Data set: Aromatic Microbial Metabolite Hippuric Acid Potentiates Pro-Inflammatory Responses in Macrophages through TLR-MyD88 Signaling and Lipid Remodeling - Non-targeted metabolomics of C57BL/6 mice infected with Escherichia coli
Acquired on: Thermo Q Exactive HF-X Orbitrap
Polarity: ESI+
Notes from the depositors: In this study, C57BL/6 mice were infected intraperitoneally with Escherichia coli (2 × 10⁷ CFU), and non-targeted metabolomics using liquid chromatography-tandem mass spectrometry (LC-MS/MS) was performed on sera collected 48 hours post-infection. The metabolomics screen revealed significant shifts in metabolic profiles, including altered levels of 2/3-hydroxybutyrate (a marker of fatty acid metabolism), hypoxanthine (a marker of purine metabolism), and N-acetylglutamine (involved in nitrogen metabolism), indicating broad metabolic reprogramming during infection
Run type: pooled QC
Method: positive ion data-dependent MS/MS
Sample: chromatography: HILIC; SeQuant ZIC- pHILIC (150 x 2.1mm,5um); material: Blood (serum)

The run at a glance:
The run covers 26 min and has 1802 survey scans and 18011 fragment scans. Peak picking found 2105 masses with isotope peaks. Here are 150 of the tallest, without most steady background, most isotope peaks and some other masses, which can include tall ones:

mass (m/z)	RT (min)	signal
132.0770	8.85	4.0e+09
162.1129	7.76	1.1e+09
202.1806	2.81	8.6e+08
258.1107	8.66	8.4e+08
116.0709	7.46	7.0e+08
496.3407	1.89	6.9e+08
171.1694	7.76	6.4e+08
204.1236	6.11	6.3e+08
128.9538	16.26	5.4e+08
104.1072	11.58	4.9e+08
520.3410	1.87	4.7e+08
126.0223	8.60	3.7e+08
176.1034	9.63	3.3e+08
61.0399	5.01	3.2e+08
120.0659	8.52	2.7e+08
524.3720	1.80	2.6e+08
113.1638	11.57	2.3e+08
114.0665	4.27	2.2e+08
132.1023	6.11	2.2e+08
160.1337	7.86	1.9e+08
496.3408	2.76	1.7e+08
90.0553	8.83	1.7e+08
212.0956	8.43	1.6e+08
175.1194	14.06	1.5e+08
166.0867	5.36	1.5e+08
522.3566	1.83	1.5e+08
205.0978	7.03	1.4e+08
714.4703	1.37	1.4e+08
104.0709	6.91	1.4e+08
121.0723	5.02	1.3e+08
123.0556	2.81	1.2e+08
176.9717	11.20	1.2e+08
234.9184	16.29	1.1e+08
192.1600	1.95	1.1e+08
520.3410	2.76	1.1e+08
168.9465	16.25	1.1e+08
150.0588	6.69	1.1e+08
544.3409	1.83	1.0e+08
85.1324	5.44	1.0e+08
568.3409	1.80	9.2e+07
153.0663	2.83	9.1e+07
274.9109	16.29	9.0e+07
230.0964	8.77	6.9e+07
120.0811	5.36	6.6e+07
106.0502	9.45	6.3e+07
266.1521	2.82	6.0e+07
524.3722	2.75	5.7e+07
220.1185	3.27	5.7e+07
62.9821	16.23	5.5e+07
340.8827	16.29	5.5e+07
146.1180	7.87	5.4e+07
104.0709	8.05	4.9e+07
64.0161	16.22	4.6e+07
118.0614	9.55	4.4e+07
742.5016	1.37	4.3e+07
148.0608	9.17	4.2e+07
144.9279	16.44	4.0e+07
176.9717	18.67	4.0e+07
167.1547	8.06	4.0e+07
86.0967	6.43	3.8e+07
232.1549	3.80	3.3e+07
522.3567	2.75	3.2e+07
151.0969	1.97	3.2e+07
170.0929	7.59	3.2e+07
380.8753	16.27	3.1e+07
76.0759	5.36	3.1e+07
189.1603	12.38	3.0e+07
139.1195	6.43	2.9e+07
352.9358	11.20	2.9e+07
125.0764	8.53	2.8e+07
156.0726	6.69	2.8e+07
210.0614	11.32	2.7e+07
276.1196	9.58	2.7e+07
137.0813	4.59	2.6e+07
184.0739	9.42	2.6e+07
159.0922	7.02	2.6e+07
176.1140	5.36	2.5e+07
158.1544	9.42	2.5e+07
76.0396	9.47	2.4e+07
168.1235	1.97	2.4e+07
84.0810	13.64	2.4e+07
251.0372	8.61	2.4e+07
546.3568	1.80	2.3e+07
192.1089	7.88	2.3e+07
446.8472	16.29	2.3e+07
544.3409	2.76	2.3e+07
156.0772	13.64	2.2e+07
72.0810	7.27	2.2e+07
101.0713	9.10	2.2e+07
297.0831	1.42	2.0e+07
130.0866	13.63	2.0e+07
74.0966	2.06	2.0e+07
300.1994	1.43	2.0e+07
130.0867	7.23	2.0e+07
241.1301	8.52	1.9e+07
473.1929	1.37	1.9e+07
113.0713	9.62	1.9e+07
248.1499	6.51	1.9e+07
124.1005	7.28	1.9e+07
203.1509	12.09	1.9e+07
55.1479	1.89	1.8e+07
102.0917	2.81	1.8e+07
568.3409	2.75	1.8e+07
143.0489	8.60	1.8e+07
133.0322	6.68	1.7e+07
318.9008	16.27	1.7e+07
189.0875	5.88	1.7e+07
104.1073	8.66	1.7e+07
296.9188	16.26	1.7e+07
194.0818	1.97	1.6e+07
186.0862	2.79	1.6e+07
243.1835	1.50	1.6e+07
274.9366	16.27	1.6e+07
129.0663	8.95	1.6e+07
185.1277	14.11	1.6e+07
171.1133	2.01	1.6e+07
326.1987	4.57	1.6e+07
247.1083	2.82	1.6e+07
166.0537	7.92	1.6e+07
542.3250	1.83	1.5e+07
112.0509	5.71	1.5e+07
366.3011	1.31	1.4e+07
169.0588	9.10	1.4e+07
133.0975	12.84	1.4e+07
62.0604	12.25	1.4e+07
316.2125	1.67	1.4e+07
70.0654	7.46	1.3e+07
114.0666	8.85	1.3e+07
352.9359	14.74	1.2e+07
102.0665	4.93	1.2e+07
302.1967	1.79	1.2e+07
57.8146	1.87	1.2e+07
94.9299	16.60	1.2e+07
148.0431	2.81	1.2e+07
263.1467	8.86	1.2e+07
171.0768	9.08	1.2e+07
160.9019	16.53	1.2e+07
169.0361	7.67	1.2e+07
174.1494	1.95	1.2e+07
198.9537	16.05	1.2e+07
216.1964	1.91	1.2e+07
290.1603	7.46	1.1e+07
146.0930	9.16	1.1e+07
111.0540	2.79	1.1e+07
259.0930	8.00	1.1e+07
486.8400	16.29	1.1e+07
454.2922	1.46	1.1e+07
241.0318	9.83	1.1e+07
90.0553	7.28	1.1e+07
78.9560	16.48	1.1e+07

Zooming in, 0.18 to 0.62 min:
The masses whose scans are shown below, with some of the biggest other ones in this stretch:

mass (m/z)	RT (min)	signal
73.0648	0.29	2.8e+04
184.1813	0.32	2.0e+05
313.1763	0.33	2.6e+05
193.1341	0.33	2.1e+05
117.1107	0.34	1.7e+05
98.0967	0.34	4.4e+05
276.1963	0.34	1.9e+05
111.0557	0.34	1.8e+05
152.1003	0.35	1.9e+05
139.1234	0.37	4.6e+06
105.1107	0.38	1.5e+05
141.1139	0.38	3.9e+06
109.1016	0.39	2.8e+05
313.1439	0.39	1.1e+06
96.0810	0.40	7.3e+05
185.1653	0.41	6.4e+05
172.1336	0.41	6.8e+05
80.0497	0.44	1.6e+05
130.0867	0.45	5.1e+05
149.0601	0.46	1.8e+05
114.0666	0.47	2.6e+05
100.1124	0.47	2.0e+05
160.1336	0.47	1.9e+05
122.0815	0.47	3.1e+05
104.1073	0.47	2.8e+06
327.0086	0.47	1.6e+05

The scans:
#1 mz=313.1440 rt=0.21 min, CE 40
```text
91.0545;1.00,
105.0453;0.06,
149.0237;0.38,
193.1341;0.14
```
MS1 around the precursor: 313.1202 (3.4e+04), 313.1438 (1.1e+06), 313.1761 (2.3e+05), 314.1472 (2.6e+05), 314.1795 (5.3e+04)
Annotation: Low-mass fragments fit 105.0453 C6H5N2+, 91.0545 C7H7+. Commonly read as 91.0545 (benzyl or tropylium), though other structures fit. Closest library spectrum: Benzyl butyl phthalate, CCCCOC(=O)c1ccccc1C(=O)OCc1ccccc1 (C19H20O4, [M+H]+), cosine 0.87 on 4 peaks; too weak to name it.

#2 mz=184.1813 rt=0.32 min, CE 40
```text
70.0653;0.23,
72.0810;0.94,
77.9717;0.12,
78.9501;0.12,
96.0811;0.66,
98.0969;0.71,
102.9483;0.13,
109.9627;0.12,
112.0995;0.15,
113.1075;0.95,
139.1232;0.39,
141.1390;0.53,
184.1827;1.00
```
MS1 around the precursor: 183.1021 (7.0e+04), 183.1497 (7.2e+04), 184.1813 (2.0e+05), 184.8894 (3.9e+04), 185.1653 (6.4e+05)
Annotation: Composition C10H22N3+; not identified further.
Chance of each structure for C10H21N3 [M+H]+: 17% N'-(3,4,5,6-tetrahydro-2H-azepin-7-yl)butane-1,4-diamine, NCCCCNC1=NCCCCC1; 83% other
Peak formulas, by exact mass: m/z 184.1827 precursor; m/z 141.1390 C8H17N2+; m/z 139.1232 C8H15N2+; m/z 113.1075 C6H13N2+; m/z 98.0969 C6H12N+; m/z 96.0811 C6H10N+; m/z 72.0810 C4H10N+; m/z 70.0653 C4H8N+

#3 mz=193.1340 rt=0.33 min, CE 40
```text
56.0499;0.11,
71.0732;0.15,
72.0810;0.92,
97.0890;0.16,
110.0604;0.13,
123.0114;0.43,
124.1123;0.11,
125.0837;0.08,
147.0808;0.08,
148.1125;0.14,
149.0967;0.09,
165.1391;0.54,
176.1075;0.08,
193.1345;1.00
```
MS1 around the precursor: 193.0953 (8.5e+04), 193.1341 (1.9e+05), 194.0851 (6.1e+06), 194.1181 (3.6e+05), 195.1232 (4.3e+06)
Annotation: Composition C11H17N2O+; not identified further.
Peak formulas, by exact mass: m/z 193.1345 precursor; m/z 176.1075 C11H14NO+; m/z 165.1391 C10H17N2+; m/z 149.0967 C10H13O+; m/z 148.1125 C10H14N+; m/z 147.0808 C10H11O+; m/z 124.1123 C8H14N+; m/z 110.0604 C6H8NO+; m/z 72.0810 C4H10N+; m/z 56.0499 C3H6N+

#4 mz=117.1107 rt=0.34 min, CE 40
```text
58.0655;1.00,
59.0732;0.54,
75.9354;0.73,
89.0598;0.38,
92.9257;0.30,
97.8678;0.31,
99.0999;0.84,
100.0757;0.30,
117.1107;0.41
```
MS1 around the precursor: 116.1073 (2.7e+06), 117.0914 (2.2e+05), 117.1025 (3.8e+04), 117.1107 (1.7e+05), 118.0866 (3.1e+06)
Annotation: Composition C6H14NO+; not identified further. The selected precursor is its M+1 isotope peak. The spectrum may be mixed.

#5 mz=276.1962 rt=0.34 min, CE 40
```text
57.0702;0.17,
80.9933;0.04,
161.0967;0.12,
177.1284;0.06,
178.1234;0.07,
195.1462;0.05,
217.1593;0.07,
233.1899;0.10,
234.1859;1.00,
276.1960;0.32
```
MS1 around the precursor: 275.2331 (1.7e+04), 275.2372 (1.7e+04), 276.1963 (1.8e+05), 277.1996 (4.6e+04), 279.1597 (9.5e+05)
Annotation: Composition C17H26NO2+; not identified further.
Chance of each structure for C17H25NO2 [M+H]+: 10% CC(C)(C)c1cc(C2CC(=O)N2)cc(C(C)(C)C)c1O (in silico); 3% 3-(3,5-ditert-butyl-2-hydroxyphenyl)prop-2-enamide, CC(C)(C)c1cc(C=CC(N)=O)c(O)c(C(C)(C)C)c1; 87% other
Peak formulas, by exact mass: m/z 276.1960 precursor; m/z 234.1859 C15H24NO+; m/z 233.1899 C16H25O+; m/z 217.1593 C15H21O+; m/z 178.1234 C11H16NO+; m/z 177.1284 C12H17O+; m/z 161.0967 C11H13O+; m/z 57.0702 C4H9+

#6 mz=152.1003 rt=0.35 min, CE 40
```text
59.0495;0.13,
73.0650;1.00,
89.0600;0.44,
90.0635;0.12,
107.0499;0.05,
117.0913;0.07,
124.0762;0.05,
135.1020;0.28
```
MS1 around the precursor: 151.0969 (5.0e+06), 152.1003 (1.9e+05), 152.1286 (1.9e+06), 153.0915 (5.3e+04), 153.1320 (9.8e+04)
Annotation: [M+H]+ of C6H14O4, probably Triethylene glycol, OCCOCCOCCO. Class: Organooxygen compounds. The selected precursor is its M+1 isotope peak. The spectrum may be mixed.

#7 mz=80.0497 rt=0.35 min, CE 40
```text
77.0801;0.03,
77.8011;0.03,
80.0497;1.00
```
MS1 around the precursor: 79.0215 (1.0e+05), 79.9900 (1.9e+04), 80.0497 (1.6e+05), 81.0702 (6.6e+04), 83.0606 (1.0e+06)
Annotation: Composition C5H6N+; not identified further. Possibly formed in the source.

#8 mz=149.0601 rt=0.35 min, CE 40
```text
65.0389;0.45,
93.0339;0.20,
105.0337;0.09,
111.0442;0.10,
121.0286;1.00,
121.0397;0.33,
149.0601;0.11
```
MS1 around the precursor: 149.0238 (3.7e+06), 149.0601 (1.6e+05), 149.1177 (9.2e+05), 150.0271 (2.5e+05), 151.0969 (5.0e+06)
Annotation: Composition C9H9O2+; not identified further.
Chance of each structure for C9H10O3 [M+H-H2O]+: 20% Ethyl salicylate, CCOC(=O)c1ccccc1O; 3% 2-Ethoxybenzoic acid, CCOc1ccccc1C(=O)O; 77% other
Peak formulas, by exact mass: m/z 149.0601 precursor; m/z 121.0286 C7H5O2+; m/z 111.0442 C6H7O2+; m/z 105.0337 C7H5O+; m/z 93.0339 C6H5O+; m/z 65.0389 C5H5+

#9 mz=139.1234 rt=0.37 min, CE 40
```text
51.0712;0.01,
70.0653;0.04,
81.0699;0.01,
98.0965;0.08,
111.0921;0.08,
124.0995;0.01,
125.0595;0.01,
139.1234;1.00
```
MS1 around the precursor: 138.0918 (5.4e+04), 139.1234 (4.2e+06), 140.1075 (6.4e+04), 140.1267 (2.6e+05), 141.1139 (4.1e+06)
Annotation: Composition C8H15N2+; not identified further.
Peak formulas, by exact mass: m/z 139.1234 precursor; m/z 111.0921 C6H11N2+; m/z 98.0965 C6H12N+; m/z 81.0699 C6H9+; m/z 70.0653 C4H8N+

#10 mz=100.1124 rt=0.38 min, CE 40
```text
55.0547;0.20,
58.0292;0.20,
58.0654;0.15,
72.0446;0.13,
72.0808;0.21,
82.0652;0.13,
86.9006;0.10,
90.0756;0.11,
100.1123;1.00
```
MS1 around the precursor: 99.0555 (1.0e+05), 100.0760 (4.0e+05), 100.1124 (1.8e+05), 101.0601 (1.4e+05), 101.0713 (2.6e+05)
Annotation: C6H14N+; most likely C6H13N as [M+H]+. No structure assigned. The spectrum may be mixed.

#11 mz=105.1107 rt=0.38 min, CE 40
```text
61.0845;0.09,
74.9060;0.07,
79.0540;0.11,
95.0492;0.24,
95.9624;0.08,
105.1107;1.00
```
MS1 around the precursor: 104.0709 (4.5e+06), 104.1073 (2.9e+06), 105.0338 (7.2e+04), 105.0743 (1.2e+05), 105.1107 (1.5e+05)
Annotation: Best ion formula, uncertain: C5H14NO+. The selected precursor is its M+1 isotope peak. The spectrum may be mixed.

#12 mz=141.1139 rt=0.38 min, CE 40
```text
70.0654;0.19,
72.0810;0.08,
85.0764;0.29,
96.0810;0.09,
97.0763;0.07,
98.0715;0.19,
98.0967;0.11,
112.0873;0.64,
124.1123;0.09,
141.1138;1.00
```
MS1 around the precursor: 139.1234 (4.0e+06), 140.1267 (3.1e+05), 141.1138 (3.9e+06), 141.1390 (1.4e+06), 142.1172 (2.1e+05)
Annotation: C6H13N4+; most likely C6H12N4 as [M+H]+. No structure assigned. Class: Diazinanes.
Peak formulas, by exact mass: m/z 141.1138 precursor; m/z 112.0873 C5H10N3+; m/z 98.0715 C4H8N3+; m/z 97.0763 C5H9N2+; m/z 85.0764 C4H9N2+; m/z 72.0810 C4H10N+; m/z 70.0654 C4H8N+

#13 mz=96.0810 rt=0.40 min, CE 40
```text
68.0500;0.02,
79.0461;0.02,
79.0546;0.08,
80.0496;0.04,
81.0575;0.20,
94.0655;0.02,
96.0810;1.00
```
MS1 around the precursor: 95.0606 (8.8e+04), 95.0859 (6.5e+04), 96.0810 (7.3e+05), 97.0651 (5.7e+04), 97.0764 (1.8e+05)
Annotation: Composition C6H10N+; not identified further.
Peak formulas, by exact mass: m/z 96.0810 precursor; m/z 80.0496 C5H6N+; m/z 79.0546 C6H7+; m/z 68.0500 C4H6N+

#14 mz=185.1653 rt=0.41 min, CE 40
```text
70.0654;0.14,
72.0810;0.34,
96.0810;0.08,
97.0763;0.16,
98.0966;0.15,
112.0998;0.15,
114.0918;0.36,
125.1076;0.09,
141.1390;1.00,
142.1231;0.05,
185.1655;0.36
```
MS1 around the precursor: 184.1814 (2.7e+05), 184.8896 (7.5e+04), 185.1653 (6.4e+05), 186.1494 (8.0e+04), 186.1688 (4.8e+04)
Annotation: Composition C10H21N2O+; not identified further.
Peak formulas, by exact mass: m/z 185.1655 precursor; m/z 142.1231 C8H16NO+; m/z 141.1390 C8H17N2+; m/z 125.1076 C7H13N2+; m/z 114.0918 C6H12NO+; m/z 98.0966 C6H12N+; m/z 97.0763 C5H9N2+; m/z 96.0810 C6H10N+; m/z 72.0810 C4H10N+; m/z 70.0654 C4H8N+

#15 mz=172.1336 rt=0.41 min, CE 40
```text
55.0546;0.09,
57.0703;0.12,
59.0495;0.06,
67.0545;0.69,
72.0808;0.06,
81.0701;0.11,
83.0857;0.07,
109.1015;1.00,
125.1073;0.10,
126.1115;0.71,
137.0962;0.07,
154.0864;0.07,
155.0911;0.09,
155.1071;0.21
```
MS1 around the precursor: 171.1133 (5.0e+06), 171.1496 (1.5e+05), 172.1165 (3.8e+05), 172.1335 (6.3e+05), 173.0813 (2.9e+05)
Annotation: Composition C9H18NO2+; not identified further.
Peak formulas, by exact mass: m/z 155.1071 C9H15O2+; m/z 137.0962 C9H13O+; m/z 109.1015 C8H13+; m/z 83.0857 C6H11+; m/z 81.0701 C6H9+; m/z 67.0545 C5H7+; m/z 59.0495 C3H7O+; m/z 57.0703 C4H9+; m/z 55.0546 C4H7+

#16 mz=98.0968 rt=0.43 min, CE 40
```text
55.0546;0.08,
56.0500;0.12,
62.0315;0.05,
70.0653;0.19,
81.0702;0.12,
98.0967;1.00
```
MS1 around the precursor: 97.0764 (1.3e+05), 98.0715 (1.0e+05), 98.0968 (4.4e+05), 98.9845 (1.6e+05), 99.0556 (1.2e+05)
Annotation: Composition C6H12N+; not identified further.
Peak formulas, by exact mass: m/z 98.0967 precursor; m/z 81.0702 C6H9+; m/z 70.0653 C4H8N+; m/z 56.0500 C3H6N+; m/z 55.0546 C4H7+

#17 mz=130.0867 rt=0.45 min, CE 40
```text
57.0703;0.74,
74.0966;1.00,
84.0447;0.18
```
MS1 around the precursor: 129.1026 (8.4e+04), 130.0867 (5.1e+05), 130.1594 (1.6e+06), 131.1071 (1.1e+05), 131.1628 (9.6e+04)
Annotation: C6H12NO2+; most likely C6H11NO2 as [M+H]+. No structure assigned.
Chance of each structure for C6H11NO2 [M+H]+: 38% Pipecolic acid, O=C(O)C1CCCCN1; 4% N-(2-methylpropyl)-2-oxoacetamide, CC(C)CNC(=O)C=O; 58% other
Peak formulas, by exact mass: m/z 84.0447 C4H6NO+; m/z 74.0966 C4H12N+; m/z 57.0703 C4H9+

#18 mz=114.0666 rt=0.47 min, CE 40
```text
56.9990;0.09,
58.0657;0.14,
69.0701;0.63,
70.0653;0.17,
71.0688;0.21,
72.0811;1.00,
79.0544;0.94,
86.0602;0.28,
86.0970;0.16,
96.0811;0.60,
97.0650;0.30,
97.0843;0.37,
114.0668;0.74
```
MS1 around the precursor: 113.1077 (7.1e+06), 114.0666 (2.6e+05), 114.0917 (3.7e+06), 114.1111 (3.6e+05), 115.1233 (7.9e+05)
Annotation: Best ion formula, uncertain: C4H8N3O+. The spectrum may be mixed.

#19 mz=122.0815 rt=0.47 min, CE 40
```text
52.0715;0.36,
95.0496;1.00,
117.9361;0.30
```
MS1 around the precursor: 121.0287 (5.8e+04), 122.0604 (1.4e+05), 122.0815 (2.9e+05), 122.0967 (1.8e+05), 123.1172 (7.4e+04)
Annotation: Best ion formula, uncertain: C4H12NO3+. The spectrum may be mixed.

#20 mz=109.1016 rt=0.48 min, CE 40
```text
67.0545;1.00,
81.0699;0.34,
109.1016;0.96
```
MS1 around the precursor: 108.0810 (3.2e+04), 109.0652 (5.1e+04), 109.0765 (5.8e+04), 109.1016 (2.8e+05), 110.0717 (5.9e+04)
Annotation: Composition C8H13+; not identified further.
Peak formulas, by exact mass: m/z 109.1016 precursor; m/z 81.0699 C6H9+; m/z 67.0545 C5H7+

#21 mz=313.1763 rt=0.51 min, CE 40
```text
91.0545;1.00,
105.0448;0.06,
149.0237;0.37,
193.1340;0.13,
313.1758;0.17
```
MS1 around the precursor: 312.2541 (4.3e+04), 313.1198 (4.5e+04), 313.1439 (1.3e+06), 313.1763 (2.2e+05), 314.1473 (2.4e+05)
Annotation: Formula candidates: C15H25N2O5+, score 0.95. The first would be C15H24N2O5 as [M+H]+. Assuming C15H25N2O5+: assigned ions: 193.1340 C11H17N2O+, 149.0237 C8H5O3+, 105.0448 C6H5N2+, 91.0545 C7H7+. The spectrum may be mixed.

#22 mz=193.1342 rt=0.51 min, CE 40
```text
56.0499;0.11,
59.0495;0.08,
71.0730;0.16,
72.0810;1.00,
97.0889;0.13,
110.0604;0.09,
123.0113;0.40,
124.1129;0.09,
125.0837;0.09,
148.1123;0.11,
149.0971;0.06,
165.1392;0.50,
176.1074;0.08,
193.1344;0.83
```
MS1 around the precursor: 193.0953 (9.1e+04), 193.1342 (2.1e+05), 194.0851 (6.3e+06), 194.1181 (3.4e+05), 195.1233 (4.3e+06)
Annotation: Composition C11H17N2O+; not identified further.
Peak formulas, by exact mass: m/z 193.1344 precursor; m/z 176.1074 C11H14NO+; m/z 165.1392 C10H17N2+; m/z 149.0971 C10H13O+; m/z 148.1123 C10H14N+; m/z 124.1129 C8H14N+; m/z 110.0604 C6H8NO+; m/z 72.0810 C4H10N+; m/z 59.0495 C3H7O+; m/z 56.0499 C3H6N+

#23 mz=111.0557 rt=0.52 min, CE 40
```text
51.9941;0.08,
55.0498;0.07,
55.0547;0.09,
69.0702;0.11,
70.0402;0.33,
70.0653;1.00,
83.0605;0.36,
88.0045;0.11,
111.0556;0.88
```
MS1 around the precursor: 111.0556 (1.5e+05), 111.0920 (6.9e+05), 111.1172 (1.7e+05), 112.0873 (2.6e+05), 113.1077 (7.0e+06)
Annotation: C5H7N2O+; most likely C5H6N2O as [M+H]+. No structure assigned. The spectrum may be mixed.

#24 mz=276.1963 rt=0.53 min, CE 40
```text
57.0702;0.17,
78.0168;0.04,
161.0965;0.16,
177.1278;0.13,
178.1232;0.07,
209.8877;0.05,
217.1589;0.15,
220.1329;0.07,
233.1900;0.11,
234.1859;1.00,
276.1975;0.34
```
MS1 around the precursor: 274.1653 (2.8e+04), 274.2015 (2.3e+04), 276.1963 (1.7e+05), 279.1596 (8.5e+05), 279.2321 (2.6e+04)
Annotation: Composition C17H26NO2+; not identified further.
Chance of each structure for C17H25NO2 [M+H]+: 10% CC(C)(C)c1cc(C2CC(=O)N2)cc(C(C)(C)C)c1O (in silico); 3% 3-(3,5-ditert-butyl-2-hydroxyphenyl)prop-2-enamide, CC(C)(C)c1cc(C=CC(N)=O)c(O)c(C(C)(C)C)c1; 87% other
Peak formulas, by exact mass: m/z 276.1975 precursor; m/z 234.1859 C15H24NO+; m/z 233.1900 C16H25O+; m/z 220.1329 C13H18NO2+; m/z 217.1589 C15H21O+; m/z 178.1232 C11H16NO+; m/z 177.1278 C12H17O+; m/z 161.0965 C11H13O+; m/z 57.0702 C4H9+

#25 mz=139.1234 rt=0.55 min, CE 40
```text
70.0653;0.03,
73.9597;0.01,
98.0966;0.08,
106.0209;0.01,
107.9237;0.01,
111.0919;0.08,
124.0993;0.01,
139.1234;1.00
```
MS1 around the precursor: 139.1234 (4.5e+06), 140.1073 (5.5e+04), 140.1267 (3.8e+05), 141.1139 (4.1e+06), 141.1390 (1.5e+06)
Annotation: Composition C8H15N2+; not identified further.
Peak formulas, by exact mass: m/z 139.1234 precursor; m/z 111.0919 C6H11N2+; m/z 98.0966 C6H12N+; m/z 70.0653 C4H8N+

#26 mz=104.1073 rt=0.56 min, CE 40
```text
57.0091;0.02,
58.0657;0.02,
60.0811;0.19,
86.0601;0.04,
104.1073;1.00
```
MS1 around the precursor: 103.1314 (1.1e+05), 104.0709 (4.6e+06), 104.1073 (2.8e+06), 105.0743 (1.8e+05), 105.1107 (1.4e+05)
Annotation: [M]+ of C5H14NO; a weak lead is Choline, C[N+](C)(C)CCO or something close to it. Class: Organonitrogen compounds. The spectrum may be mixed.
Chance of each structure for C5H14NO [M]+: 45% Choline, C[N+](C)(C)CCO; 55% other
Peak formulas, by exact mass: m/z 104.1073 precursor; m/z 60.0811 C3H10N+; m/z 58.0657 C3H8N+

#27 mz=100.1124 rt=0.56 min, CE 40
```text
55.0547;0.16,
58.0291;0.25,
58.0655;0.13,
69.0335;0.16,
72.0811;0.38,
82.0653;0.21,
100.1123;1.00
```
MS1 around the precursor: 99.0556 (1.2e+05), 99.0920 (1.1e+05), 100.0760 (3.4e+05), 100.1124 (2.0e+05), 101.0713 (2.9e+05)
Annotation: C6H14N+; most likely C6H13N as [M+H]+. No structure assigned.
Chance of each structure for C6H13N [M+H]+: 23% Cyclohexylamine, NC1CCCCC1; 77% other
Peak formulas, by exact mass: m/z 100.1123 precursor; m/z 72.0811 C4H10N+; m/z 58.0655 C3H8N+; m/z 55.0547 C4H7+

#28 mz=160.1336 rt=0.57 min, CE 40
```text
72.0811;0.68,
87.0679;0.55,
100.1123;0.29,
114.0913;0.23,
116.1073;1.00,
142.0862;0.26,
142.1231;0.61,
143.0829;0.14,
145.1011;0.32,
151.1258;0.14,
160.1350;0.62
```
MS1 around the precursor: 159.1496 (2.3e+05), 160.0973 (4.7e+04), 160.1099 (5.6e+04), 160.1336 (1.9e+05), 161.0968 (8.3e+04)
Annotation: Composition C8H18NO2+; not identified further.
Peak formulas, by exact mass: m/z 160.1350 precursor; m/z 142.1231 C8H16NO+; m/z 116.1073 C6H14NO+; m/z 114.0913 C6H12NO+; m/z 100.1123 C6H14N+; m/z 72.0811 C4H10N+

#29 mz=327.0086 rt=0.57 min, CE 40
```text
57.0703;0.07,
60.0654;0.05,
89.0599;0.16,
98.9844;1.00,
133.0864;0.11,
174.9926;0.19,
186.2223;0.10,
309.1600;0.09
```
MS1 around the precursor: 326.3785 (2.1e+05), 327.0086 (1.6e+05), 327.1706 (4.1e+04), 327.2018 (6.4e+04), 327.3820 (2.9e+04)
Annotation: Composition C9H19Cl3O4P+; not identified further. Class: Organic phosphoric acids and derivatives.
Chance of each structure for C9H18Cl3O4P [M+H]+: 28% Tris(1-chloro-2-propyl)phosphate, CC(CCl)OP(=O)(OC(C)CCl)OC(C)CCl; 5% bis(1-chloropropan-2-yl) 2-chloropropyl phosphate, CC(Cl)COP(=O)(OC(C)CCl)OC(C)CCl; 4% Tris(2-chloropropyl) phosphate, CC(Cl)COP(=O)(OCC(C)Cl)OCC(C)Cl; 63% other
Peak formulas, by exact mass: m/z 57.0703 C4H9+

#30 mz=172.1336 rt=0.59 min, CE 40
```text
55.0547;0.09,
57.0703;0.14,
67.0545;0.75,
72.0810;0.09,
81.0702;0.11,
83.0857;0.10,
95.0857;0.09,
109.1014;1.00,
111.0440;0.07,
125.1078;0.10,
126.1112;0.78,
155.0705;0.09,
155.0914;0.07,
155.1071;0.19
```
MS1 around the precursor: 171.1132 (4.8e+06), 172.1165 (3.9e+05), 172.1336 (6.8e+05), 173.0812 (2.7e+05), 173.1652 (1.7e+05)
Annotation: Composition C9H18NO2+; not identified further.
Peak formulas, by exact mass: m/z 155.1071 C9H15O2+; m/z 109.1014 C8H13+; m/z 95.0857 C7H11+; m/z 83.0857 C6H11+; m/z 81.0702 C6H9+; m/z 67.0545 C5H7+; m/z 57.0703 C4H9+; m/z 55.0547 C4H7+

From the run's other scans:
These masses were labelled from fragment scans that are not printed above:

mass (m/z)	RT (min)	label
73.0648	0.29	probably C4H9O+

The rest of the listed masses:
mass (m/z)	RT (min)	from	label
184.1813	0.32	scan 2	C10H22N3+
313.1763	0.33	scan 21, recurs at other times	unknown (perhaps background, or a peak's tail)
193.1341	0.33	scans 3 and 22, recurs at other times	C11H17N2O+ (perhaps background, or a peak's tail)
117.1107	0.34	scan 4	perhaps an isotope peak of C6H14NO+
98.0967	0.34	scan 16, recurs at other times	C6H12N+ (perhaps background, or a peak's tail)
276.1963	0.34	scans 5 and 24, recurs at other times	C17H26NO2+ (perhaps background, or a peak's tail)
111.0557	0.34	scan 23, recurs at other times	probably C5H6N2O [M+H]+ (the spectrum may be mixed) (perhaps background, or a peak's tail)
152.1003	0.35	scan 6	perhaps an isotope peak of C6H15O4+
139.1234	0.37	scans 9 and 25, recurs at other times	C8H15N2+ (perhaps background, or a peak's tail)
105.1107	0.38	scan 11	perhaps an isotope peak of C5H14NO+
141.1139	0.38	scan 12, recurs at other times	probably C6H12N4 [M+H]+ (perhaps background, or a peak's tail)
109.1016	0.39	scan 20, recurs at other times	C8H13+ (perhaps background, or a peak's tail)
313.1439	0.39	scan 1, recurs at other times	unknown (perhaps background, or a peak's tail)
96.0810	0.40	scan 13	C6H10N+
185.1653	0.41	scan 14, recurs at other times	C10H21N2O+ (perhaps background, or a peak's tail)
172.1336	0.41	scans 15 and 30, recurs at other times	C9H18NO2+ (perhaps background, or a peak's tail)
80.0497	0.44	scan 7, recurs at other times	probably C5H6N+ (perhaps background, or a peak's tail)
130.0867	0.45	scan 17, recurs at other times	probably C6H11NO2 [M+H]+ (perhaps background, or a peak's tail)
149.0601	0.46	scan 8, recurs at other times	C9H9O2+ (perhaps background, or a peak's tail)
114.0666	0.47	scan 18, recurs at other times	tentatively C4H8N3O+ (the spectrum may be mixed) (perhaps background, or a peak's tail)
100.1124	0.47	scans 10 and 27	probably C6H13N [M+H]+ (the spectrum may be mixed)
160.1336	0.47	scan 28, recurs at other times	C8H18NO2+ (perhaps background, or a peak's tail)
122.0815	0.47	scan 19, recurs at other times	tentatively C4H12NO3+ (the spectrum may be mixed) (perhaps background, or a peak's tail)
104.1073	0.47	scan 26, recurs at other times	tentatively Choline or an isomer, C5H14NO [M]+ (the spectrum may be mixed) (perhaps background, or a peak's tail)
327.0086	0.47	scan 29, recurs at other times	C9H19Cl3O4P+ (perhaps background, or a peak's tail)